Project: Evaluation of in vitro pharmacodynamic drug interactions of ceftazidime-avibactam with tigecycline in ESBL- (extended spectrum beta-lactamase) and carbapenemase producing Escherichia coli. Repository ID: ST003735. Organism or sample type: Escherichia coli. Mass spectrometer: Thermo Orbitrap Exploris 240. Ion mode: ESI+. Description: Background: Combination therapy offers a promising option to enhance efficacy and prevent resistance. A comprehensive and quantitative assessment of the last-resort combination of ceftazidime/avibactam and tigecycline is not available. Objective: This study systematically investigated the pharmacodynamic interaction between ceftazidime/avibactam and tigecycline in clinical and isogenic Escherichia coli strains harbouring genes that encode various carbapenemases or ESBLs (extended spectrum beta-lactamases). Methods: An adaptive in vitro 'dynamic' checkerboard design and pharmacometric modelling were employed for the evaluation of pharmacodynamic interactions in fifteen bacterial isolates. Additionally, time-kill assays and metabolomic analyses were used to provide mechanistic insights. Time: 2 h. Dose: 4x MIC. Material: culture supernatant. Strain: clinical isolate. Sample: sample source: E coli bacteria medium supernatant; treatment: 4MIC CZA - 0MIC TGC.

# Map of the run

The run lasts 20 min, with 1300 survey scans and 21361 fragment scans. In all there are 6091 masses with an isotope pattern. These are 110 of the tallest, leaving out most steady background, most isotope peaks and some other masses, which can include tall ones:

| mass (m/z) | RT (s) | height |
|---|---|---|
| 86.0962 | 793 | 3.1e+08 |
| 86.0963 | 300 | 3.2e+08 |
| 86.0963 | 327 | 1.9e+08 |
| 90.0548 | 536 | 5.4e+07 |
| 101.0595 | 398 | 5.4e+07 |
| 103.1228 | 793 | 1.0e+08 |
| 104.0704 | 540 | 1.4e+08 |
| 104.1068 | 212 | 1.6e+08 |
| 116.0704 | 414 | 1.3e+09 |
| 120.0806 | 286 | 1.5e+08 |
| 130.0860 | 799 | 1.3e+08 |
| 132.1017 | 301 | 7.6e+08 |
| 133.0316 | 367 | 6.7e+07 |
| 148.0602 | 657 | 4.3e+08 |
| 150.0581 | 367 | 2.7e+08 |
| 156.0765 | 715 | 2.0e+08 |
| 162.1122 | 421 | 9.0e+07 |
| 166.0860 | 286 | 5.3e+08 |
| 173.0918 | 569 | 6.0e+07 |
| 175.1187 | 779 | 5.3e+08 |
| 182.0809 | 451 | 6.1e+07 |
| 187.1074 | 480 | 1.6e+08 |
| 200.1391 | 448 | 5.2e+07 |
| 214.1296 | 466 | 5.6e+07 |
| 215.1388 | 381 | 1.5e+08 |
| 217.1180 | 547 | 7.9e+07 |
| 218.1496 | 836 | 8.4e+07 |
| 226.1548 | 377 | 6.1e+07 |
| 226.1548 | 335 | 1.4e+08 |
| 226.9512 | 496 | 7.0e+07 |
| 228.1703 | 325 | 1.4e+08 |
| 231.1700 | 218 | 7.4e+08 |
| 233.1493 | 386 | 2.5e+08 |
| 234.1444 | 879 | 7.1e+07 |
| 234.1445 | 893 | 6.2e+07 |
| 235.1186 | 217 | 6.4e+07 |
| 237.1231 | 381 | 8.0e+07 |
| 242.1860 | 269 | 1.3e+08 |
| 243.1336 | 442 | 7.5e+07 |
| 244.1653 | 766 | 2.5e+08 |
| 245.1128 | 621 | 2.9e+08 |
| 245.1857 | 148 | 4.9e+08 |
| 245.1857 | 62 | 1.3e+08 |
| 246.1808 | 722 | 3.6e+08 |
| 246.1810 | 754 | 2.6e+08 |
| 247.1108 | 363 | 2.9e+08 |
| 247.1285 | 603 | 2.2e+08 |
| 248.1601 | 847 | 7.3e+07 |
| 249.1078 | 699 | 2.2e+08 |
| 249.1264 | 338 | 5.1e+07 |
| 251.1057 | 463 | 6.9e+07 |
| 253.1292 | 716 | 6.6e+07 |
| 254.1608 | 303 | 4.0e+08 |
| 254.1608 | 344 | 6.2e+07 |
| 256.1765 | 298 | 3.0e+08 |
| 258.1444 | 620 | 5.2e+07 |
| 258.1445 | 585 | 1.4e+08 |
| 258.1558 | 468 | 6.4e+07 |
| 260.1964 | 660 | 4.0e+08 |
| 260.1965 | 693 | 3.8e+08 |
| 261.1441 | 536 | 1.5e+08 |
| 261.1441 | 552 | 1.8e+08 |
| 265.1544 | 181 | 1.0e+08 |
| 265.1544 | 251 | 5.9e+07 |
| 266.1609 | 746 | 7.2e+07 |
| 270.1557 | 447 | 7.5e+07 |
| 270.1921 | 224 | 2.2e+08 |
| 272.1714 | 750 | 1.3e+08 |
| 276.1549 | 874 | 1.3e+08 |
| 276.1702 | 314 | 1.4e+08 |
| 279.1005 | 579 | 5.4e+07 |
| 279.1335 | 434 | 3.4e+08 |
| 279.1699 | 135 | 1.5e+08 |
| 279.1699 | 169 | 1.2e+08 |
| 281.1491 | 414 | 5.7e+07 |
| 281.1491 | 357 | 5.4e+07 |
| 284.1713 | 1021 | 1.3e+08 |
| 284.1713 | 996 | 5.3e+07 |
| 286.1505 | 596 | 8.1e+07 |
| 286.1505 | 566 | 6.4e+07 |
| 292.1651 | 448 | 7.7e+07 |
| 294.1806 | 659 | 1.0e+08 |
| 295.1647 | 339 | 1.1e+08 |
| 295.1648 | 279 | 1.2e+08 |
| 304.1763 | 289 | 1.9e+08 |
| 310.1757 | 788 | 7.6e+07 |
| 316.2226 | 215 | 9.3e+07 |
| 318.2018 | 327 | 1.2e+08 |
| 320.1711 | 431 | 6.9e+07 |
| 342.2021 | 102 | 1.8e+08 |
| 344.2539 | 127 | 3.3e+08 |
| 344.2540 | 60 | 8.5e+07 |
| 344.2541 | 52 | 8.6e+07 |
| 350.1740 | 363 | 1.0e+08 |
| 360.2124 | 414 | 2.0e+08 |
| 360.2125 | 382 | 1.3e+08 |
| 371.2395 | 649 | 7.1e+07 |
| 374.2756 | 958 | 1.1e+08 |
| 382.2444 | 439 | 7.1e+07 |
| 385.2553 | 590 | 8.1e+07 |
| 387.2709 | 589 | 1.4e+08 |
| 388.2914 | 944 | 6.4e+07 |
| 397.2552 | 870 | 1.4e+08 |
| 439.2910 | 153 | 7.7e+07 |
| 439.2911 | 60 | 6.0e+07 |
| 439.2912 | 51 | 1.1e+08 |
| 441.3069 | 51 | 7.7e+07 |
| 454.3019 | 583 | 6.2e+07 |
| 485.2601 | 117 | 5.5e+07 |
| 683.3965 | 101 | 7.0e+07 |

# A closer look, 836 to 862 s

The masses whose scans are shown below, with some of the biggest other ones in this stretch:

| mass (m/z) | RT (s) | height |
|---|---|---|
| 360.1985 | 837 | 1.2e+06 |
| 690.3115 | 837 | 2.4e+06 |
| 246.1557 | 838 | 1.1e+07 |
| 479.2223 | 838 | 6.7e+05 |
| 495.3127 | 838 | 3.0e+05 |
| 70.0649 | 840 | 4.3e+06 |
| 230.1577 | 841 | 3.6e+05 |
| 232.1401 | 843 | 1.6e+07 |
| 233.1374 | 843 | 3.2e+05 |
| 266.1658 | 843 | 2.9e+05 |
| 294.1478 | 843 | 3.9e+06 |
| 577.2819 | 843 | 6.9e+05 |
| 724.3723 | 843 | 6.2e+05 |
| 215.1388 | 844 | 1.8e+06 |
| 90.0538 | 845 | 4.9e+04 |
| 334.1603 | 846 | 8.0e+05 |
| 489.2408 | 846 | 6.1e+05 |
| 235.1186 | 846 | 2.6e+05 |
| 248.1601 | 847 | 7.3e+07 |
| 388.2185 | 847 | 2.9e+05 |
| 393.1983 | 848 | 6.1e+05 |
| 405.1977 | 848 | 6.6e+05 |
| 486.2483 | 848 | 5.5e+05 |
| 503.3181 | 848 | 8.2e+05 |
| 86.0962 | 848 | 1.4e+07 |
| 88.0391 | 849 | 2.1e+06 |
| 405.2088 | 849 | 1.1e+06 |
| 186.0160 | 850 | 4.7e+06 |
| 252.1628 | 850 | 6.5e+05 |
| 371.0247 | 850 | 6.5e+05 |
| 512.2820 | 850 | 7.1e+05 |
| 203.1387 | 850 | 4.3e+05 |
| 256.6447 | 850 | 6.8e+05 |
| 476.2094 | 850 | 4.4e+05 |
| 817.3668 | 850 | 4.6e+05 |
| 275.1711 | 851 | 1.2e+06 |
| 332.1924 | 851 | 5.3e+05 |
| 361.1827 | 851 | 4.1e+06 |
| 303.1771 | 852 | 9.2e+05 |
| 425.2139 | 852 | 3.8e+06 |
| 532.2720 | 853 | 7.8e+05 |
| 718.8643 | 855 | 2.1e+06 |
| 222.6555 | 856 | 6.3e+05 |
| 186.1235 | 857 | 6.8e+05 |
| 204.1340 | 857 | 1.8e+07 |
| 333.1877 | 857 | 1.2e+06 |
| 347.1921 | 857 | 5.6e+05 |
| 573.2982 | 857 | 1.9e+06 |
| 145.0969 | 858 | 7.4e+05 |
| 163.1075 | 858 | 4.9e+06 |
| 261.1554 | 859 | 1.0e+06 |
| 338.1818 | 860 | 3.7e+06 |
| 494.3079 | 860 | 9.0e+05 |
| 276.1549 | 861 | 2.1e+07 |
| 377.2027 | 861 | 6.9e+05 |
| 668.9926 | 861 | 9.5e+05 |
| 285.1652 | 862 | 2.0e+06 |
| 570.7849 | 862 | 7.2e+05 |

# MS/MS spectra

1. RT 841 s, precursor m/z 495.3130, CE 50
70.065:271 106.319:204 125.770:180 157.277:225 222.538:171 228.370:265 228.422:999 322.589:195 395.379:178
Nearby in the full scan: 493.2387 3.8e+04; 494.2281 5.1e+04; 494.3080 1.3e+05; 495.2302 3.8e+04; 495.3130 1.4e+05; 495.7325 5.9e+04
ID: Best ion formula, uncertain: C20H43N6O8+. Another ion of the same compound would help confirm this. Much of the strong signal is not assigned to this ion.

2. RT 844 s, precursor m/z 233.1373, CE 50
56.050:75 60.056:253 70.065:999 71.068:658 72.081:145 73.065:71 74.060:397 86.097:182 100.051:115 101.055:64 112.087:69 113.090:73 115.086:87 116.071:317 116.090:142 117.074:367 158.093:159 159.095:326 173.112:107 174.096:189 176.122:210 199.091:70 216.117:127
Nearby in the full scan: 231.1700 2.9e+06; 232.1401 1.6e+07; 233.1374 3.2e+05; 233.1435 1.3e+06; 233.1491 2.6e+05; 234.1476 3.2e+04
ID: Fragments with one fitting formula: 115.086 C5H11N2O+, 100.051 C3H6N3O+, 86.097 C5H12N+, 74.060 C3H8NO+, 73.065 C4H9O+, 72.081 C4H10N+, 70.065 C4H8N+. Possible markers: 86.097 (leucine or isoleucine immonium), 70.065 (proline immonium). The spectrum may be mixed.

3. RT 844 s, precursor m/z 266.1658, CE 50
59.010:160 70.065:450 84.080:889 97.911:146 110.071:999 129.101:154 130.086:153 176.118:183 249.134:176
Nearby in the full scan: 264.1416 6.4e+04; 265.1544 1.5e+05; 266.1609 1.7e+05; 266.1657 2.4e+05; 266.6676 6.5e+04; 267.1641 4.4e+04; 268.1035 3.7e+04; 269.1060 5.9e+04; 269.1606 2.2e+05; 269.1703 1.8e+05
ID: Fragments with one fitting formula: 110.071 C5H8N3+, 84.080 C5H10N+, 70.065 C4H8N+. Possible markers: 110.071 (histidine immonium), 84.080 (lysine or pipecolate immonium), 70.065 (proline immonium).

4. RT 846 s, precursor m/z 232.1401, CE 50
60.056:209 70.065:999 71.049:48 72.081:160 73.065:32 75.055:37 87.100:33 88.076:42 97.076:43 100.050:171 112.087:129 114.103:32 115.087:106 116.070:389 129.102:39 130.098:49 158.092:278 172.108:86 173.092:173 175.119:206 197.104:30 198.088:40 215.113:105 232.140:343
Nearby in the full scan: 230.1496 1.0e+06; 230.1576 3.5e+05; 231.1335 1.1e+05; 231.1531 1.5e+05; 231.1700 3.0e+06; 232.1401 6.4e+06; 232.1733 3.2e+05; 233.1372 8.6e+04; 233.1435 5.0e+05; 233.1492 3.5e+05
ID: [M+H]+ of C8H17N5O3; a weak lead is Gly-Arg, N=C(N)NCCCC(NC(=O)CN)C(=O)O or something close to it.
Peak formulas, by exact mass:
  70.065: C4H8N+
  71.049: C4H7O+
  72.081: C4H10N+
  88.076: C4H10NO+
  97.076: C5H9N2+
  100.050: C3H6N3O+
  112.087: C5H10N3+
  115.087: C5H11N2O+
  116.070: C5H10NO2+
  130.098: C5H12N3O+
  158.092: C6H12N3O2+ (loss of C2H6N2O)
  172.108: C7H14N3O2+ (loss of CH4N2O)
  173.092: C7H13N2O3+ (loss of CH5N3)
  175.119: C6H15N4O2+ (loss of C2H3NO)
  215.113: C8H15N4O3+ (loss of NH3)
  232.140: C8H18N5O3+ precursor

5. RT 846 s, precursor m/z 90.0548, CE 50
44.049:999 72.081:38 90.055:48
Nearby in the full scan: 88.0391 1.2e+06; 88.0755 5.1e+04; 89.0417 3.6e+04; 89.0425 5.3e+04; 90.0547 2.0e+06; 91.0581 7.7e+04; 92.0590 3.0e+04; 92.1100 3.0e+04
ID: Tentatively Alanine, CC(N)C(=O)O (C3H7NO2, [M+H]+).
Peak formulas, by exact mass:
  44.049: C2H6N+ (loss of CH2O2)
  90.055: C3H8NO2+ precursor
Possible structures for C3H7NO2 [M+H]+ (probability):
  Alanine, CC(N)C(=O)O (0.51)
  Sarcosine, CNCC(=O)O (0.13)
  not listed (0.36)

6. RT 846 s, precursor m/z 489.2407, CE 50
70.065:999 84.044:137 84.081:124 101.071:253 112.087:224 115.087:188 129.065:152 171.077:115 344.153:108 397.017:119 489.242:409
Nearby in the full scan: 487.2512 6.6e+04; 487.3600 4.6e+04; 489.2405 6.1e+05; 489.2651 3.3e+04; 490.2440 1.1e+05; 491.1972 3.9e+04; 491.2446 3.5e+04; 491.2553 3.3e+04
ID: Ion C18H33N8O8+, likely [M+H]+ of C18H32N8O8; structure open.
Peak formulas, by exact mass:
  70.065: C4H8N+
  84.044: C4H6NO+
  84.081: C5H10N+
  101.071: C4H9N2O+
  112.087: C5H10N3+
  115.087: C5H11N2O+
  129.065: C5H9N2O2+
  171.077: C7H11N2O3+
  489.242: C18H33N8O8+ precursor

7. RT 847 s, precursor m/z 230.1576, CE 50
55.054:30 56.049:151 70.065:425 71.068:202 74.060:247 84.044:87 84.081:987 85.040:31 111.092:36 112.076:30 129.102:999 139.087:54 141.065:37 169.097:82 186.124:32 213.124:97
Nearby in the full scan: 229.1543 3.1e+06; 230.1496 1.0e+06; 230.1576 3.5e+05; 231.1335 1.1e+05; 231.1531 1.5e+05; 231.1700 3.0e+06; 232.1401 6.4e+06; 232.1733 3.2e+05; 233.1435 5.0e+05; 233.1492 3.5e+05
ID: Best ion formula, uncertain: C11H21N2O3+. What was isolated is the M+1 isotope of that ion. The spectrum may be mixed.

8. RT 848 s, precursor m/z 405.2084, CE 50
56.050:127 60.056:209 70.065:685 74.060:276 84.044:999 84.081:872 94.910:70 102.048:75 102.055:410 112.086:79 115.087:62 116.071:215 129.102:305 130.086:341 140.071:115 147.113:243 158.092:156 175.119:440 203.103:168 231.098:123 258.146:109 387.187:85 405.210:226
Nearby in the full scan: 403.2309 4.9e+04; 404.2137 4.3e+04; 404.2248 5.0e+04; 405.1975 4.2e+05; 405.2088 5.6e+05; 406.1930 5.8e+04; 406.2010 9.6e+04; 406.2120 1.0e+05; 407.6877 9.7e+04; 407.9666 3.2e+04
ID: [M+H]+ of C15H28N6O7; a weak lead is Glu-Thr-Arg, CC(O)C(NC(=O)C(N)CCC(=O)O)C(=O)NC(CCCN=C(N)N)C(=O)O or something close to it. Likely class: Polypeptides.
Peak formulas, by exact mass:
  56.050: C3H6N+
  70.065: C4H8N+
  74.060: C3H8NO+
  84.044: C4H6NO+
  84.081: C5H10N+
  102.055: C4H8NO2+
  112.086: C5H10N3+
  115.087: C5H11N2O+
  116.071: C5H10NO2+
  129.102: C6H13N2O+
  130.086: C6H12NO2+
  140.071: C7H10NO2+
  147.113: C6H15N2O2+
  158.092: C6H12N3O2+
  175.119: C6H15N4O2+
  203.103: C8H15N2O4+
  405.210: C15H29N6O7+ precursor

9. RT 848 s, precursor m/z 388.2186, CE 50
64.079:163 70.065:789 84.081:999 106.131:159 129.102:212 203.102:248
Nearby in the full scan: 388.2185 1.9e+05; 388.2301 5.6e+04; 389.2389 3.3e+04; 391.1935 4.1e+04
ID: Best ion formula, uncertain: C16H30N5O6+.
Peak formulas, by exact mass:
  70.065: C4H8N+
  84.081: C5H10N+
  129.102: C6H13N2O+
  203.102: C8H15N2O4+

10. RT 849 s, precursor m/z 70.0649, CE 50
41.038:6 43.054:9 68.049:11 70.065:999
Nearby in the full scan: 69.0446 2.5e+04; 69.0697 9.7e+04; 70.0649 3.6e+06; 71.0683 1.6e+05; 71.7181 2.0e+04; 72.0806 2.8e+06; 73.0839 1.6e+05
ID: Composition C4H8N+; not identified further.
Peak formulas, by exact mass:
  41.038: C3H5+ (loss of CH3N)
  43.054: C3H7+ (loss of HCN)
  70.065: C4H8N+ precursor

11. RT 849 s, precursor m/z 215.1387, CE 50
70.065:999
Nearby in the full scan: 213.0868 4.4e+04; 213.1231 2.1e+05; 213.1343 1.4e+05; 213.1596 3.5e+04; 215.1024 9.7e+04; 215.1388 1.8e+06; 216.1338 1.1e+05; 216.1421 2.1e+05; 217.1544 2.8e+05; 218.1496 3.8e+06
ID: Likely H-Pro-Val-OH, CC(C)C(NC(=O)C1CCCN1)C(=O)O or a close isomer (C10H18N2O3, [M+H]+). Likely class: Carboxylic acids and derivatives.
Peak formulas, by exact mass:
  70.065: C4H8N+

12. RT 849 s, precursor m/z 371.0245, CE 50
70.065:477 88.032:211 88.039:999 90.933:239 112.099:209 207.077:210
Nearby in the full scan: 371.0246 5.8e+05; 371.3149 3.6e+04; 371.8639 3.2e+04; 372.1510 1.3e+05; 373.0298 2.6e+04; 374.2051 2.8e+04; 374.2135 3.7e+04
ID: Likely O-phosphoserine, NC(COP(=O)(O)O)C(=O)O (C3H8NO6P, [2M+H]+). Another ion of the same compound would help confirm this.
Peak formulas, by exact mass:
  70.065: C4H8N+
  88.039: C3H6NO2+

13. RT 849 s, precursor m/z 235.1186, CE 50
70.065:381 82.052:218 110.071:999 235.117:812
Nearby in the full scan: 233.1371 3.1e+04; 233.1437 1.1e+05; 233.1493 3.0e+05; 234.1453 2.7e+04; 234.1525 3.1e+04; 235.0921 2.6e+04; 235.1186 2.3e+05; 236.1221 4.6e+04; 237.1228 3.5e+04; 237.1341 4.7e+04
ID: Likely Cyclo(his-pro), O=C1C(Cc2cnc[nH]2)N=C(O)C2CCCN12 (C11H14N4O2, [M+H]+).
Peak formulas, by exact mass:
  70.065: C4H8N+ pyrrolinium (proline/pyrrolidine immonium)
  110.071: C5H8N3+ histidine immonium
  235.117: C11H15N4O2+ precursor
Possible structures for C11H14N4O2 [M+H]+ (probability):
  Cyclo(his-pro), O=C1C(Cc2cnc[nH]2)N=C(O)C2CCCN12 (0.85)
  not listed (0.15)

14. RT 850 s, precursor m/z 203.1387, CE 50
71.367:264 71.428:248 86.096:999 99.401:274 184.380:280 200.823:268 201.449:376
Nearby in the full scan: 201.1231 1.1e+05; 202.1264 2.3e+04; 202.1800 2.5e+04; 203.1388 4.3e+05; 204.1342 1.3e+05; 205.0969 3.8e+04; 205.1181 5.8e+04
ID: Composition C9H19N2O3+; not identified further. A better scan would help confirm this. Much of the strong signal is not assigned to this ion.

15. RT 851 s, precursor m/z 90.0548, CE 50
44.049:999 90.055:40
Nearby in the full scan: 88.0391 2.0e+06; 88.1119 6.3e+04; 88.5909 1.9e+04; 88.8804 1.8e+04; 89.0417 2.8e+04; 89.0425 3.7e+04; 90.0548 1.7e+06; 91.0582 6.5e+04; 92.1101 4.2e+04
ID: Composition C3H8NO2+; not identified further. A better scan would help confirm this.
Peak formulas, by exact mass:
  44.049: C2H6N+ (loss of CH2O2)
  90.055: C3H8NO2+ precursor
Possible structures for C3H7NO2 [M+H]+ (probability):
  Alanine, CC(N)C(=O)O (0.31)
  Sarcosine, CNCC(=O)O (0.03)
  not listed (0.66)

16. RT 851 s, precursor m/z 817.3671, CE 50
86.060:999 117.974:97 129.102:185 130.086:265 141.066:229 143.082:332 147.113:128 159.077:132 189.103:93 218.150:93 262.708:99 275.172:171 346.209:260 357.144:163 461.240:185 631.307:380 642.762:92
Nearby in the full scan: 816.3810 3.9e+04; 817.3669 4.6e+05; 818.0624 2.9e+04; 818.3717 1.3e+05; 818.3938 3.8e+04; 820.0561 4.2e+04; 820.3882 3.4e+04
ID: Best ion formula, uncertain: C32H53N10O15+.
Peak formulas, by exact mass:
  86.060: C4H8NO+
  129.102: C6H13N2O+
  130.086: C6H12NO2+
  141.066: C6H9N2O2+
  143.082: C6H11N2O2+
  147.113: C6H15N2O2+
  159.077: C6H11N2O3+
  218.150: C9H20N3O3+
  275.172: C12H19N8+
  357.144: C19H21N2O5+
  461.240: C25H35NO7+•

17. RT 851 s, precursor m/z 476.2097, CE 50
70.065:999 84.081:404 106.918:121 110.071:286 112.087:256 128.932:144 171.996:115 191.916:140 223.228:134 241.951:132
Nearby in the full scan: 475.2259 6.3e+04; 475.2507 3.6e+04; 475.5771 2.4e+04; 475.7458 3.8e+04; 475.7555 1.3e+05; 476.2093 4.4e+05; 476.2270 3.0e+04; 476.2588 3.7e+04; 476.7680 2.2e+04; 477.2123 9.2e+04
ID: Fragments with one fitting formula: 112.087 C5H10N3+, 110.071 C5H8N3+, 84.081 C5H10N+, 70.065 C4H8N+. Possible markers: 110.071 (histidine immonium), 84.081 (lysine or pipecolate immonium), 70.065 (proline immonium).

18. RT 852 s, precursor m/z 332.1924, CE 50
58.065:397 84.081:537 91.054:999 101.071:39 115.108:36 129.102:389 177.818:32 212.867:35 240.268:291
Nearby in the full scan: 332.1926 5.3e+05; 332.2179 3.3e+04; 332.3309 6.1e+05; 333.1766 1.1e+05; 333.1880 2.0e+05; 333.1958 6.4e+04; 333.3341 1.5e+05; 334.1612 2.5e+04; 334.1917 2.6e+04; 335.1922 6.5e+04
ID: Formula candidates: C13H26N5O5+, score 0.86. If right, neutral C13H25N5O5, [M+H]+. Under C13H26N5O5+: peaks explained: 129.102 C6H13N2O+, 91.054 C7H7+, 84.081 C5H10N+, 58.065 C3H8N+. The spectrum may be mixed.

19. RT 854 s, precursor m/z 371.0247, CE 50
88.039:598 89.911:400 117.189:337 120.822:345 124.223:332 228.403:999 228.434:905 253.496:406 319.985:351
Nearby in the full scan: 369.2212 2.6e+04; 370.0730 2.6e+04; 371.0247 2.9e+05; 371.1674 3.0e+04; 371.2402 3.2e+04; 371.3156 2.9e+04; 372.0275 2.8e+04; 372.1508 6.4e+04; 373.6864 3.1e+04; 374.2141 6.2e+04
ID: Composition C6H17N2O12P2+; not identified further. Another ion of the same compound would help confirm this. Much of the strong signal is not assigned to this ion.

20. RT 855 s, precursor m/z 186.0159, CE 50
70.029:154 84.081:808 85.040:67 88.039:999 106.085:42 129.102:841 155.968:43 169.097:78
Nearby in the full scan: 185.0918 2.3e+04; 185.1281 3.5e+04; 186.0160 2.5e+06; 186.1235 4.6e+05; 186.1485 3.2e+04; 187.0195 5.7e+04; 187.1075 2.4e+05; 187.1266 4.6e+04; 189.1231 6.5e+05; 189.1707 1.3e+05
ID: Appears at about the same time as scan 12, and together they fit one molecule, C3H8NO6P, as [2M+H]+ there and [M+H]+ here. Likely O-phosphoserine, NC(COP(=O)(O)O)C(=O)O (C3H8NO6P, [M+H]+). Much of the strong signal is not assigned to this ion.

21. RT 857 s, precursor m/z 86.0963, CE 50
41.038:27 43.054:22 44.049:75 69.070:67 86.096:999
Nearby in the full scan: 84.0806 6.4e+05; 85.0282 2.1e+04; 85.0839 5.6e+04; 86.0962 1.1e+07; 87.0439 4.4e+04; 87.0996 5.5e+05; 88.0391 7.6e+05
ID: Composition C5H12N+; not identified further. May be an in-source fragment.
Peak formulas, by exact mass:
  41.038: C3H5+ (loss of C2H7N)
  43.054: C3H7+ (loss of C2H5N)
  44.049: C2H6N+ (loss of C3H6)
  69.070: C5H9+ (loss of NH3)
  86.096: C5H12N+ precursor

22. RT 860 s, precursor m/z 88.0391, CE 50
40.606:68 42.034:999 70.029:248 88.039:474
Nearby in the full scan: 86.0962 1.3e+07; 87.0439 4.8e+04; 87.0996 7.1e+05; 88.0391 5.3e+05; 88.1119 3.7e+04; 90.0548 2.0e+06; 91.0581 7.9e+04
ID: Composition C3H6NO2+; not identified further. Likely class: Carboxylic acids and derivatives. May be an in-source fragment.
Peak formulas, by exact mass:
  42.034: C2H4N+ (loss of CH2O2)
  70.029: C3H4NO+ (loss of H2O)
  88.039: C3H6NO2+ precursor

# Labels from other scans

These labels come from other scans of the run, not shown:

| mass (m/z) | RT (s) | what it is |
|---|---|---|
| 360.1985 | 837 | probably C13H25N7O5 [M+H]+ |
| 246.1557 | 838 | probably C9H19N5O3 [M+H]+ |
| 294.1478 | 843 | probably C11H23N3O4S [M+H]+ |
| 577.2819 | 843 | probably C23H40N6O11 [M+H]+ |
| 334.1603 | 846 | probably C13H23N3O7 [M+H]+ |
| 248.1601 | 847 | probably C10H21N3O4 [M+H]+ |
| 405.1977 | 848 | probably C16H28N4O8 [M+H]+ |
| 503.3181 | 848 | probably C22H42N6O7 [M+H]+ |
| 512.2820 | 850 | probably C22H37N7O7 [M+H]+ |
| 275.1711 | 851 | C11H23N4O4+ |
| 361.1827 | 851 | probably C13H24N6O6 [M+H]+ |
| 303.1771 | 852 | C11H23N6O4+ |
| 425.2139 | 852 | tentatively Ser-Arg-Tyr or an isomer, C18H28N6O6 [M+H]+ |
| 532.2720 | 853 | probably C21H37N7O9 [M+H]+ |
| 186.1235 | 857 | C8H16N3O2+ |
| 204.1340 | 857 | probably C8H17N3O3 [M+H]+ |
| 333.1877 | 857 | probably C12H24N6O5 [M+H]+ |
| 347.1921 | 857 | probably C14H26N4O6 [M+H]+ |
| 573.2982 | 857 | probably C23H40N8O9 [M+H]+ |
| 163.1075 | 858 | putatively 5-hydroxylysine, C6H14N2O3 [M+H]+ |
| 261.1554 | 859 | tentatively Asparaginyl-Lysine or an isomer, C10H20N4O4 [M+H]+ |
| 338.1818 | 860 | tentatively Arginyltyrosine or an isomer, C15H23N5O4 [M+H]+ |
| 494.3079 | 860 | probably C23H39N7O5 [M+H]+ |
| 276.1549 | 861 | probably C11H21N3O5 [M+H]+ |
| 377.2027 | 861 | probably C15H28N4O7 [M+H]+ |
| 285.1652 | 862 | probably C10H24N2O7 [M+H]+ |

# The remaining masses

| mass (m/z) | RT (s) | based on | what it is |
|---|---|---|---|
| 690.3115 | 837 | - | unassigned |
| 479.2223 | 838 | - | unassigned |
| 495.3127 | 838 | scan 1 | tentatively C20H43N6O8+ (the spectrum may be mixed) |
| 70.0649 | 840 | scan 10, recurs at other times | C4H8N+ (perhaps background, or a peak's tail) |
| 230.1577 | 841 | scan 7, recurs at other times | perhaps an isotope peak of C11H21N2O3+ (perhaps background, or a peak's tail) |
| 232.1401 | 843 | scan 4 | tentatively Gly-Arg or an isomer, C8H17N5O3 [M+H]+ |
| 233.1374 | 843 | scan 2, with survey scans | probably an isotope peak of 232.1401 |
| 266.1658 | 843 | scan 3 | unassigned |
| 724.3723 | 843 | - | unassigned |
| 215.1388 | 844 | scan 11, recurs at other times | likely H-Pro-Val-OH or an isomer, C10H18N2O3 [M+H]+ (perhaps background, or a peak's tail) |
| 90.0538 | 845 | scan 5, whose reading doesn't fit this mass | unassigned |
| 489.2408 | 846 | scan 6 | probably C18H32N8O8 [M+H]+ |
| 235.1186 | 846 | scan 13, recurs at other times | likely Cyclo(his-pro), C11H14N4O2 [M+H]+ (perhaps background, or a peak's tail) |
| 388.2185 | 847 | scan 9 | tentatively C16H30N5O6+ |
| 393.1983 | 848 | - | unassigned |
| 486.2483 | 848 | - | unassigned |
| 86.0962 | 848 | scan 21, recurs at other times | C5H12N+ (perhaps background, or a peak's tail) |
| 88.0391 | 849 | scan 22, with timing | C3H6NO2+, probably an in-source fragment of the molecule that gives 186.0160 (likely O-phosphoserine) |
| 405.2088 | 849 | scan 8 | tentatively Glu-Thr-Arg or an isomer, C15H28N6O7 [M+H]+ |
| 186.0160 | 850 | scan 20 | likely O-phosphoserine, C3H8NO6P [M+H]+ (the spectrum may be mixed) |
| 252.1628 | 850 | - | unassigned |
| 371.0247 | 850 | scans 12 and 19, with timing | probably [2M+H]+ of the molecule that gives 186.0160 (likely O-phosphoserine) |
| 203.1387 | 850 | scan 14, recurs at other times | probably C9H19N2O3+ (the spectrum may be mixed) (perhaps background, or a peak's tail) |
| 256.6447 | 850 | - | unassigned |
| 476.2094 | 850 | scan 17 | unassigned |
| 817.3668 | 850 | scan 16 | tentatively C32H53N10O15+ |
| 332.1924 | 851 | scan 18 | unassigned |
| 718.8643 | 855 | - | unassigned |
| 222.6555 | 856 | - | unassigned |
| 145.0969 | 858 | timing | probably [M+H-H2O]+ of the molecule that gives 163.1075 (putatively 5-hydroxylysine) |
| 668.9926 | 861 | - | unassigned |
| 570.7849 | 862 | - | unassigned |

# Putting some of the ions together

- At 850 s, 3 masses probably come from one molecule, likely O-phosphoserine (C3H8NO6P): 186.0160 [M+H]+, 371.0247 [2M+H]+ and 88.0391 fragment.
- At 858 s, 2 masses probably come from one molecule, putatively 5-hydroxylysine (C6H14N2O3): 163.1075 [M+H]+ and 145.0969 [M+H-H2O]+.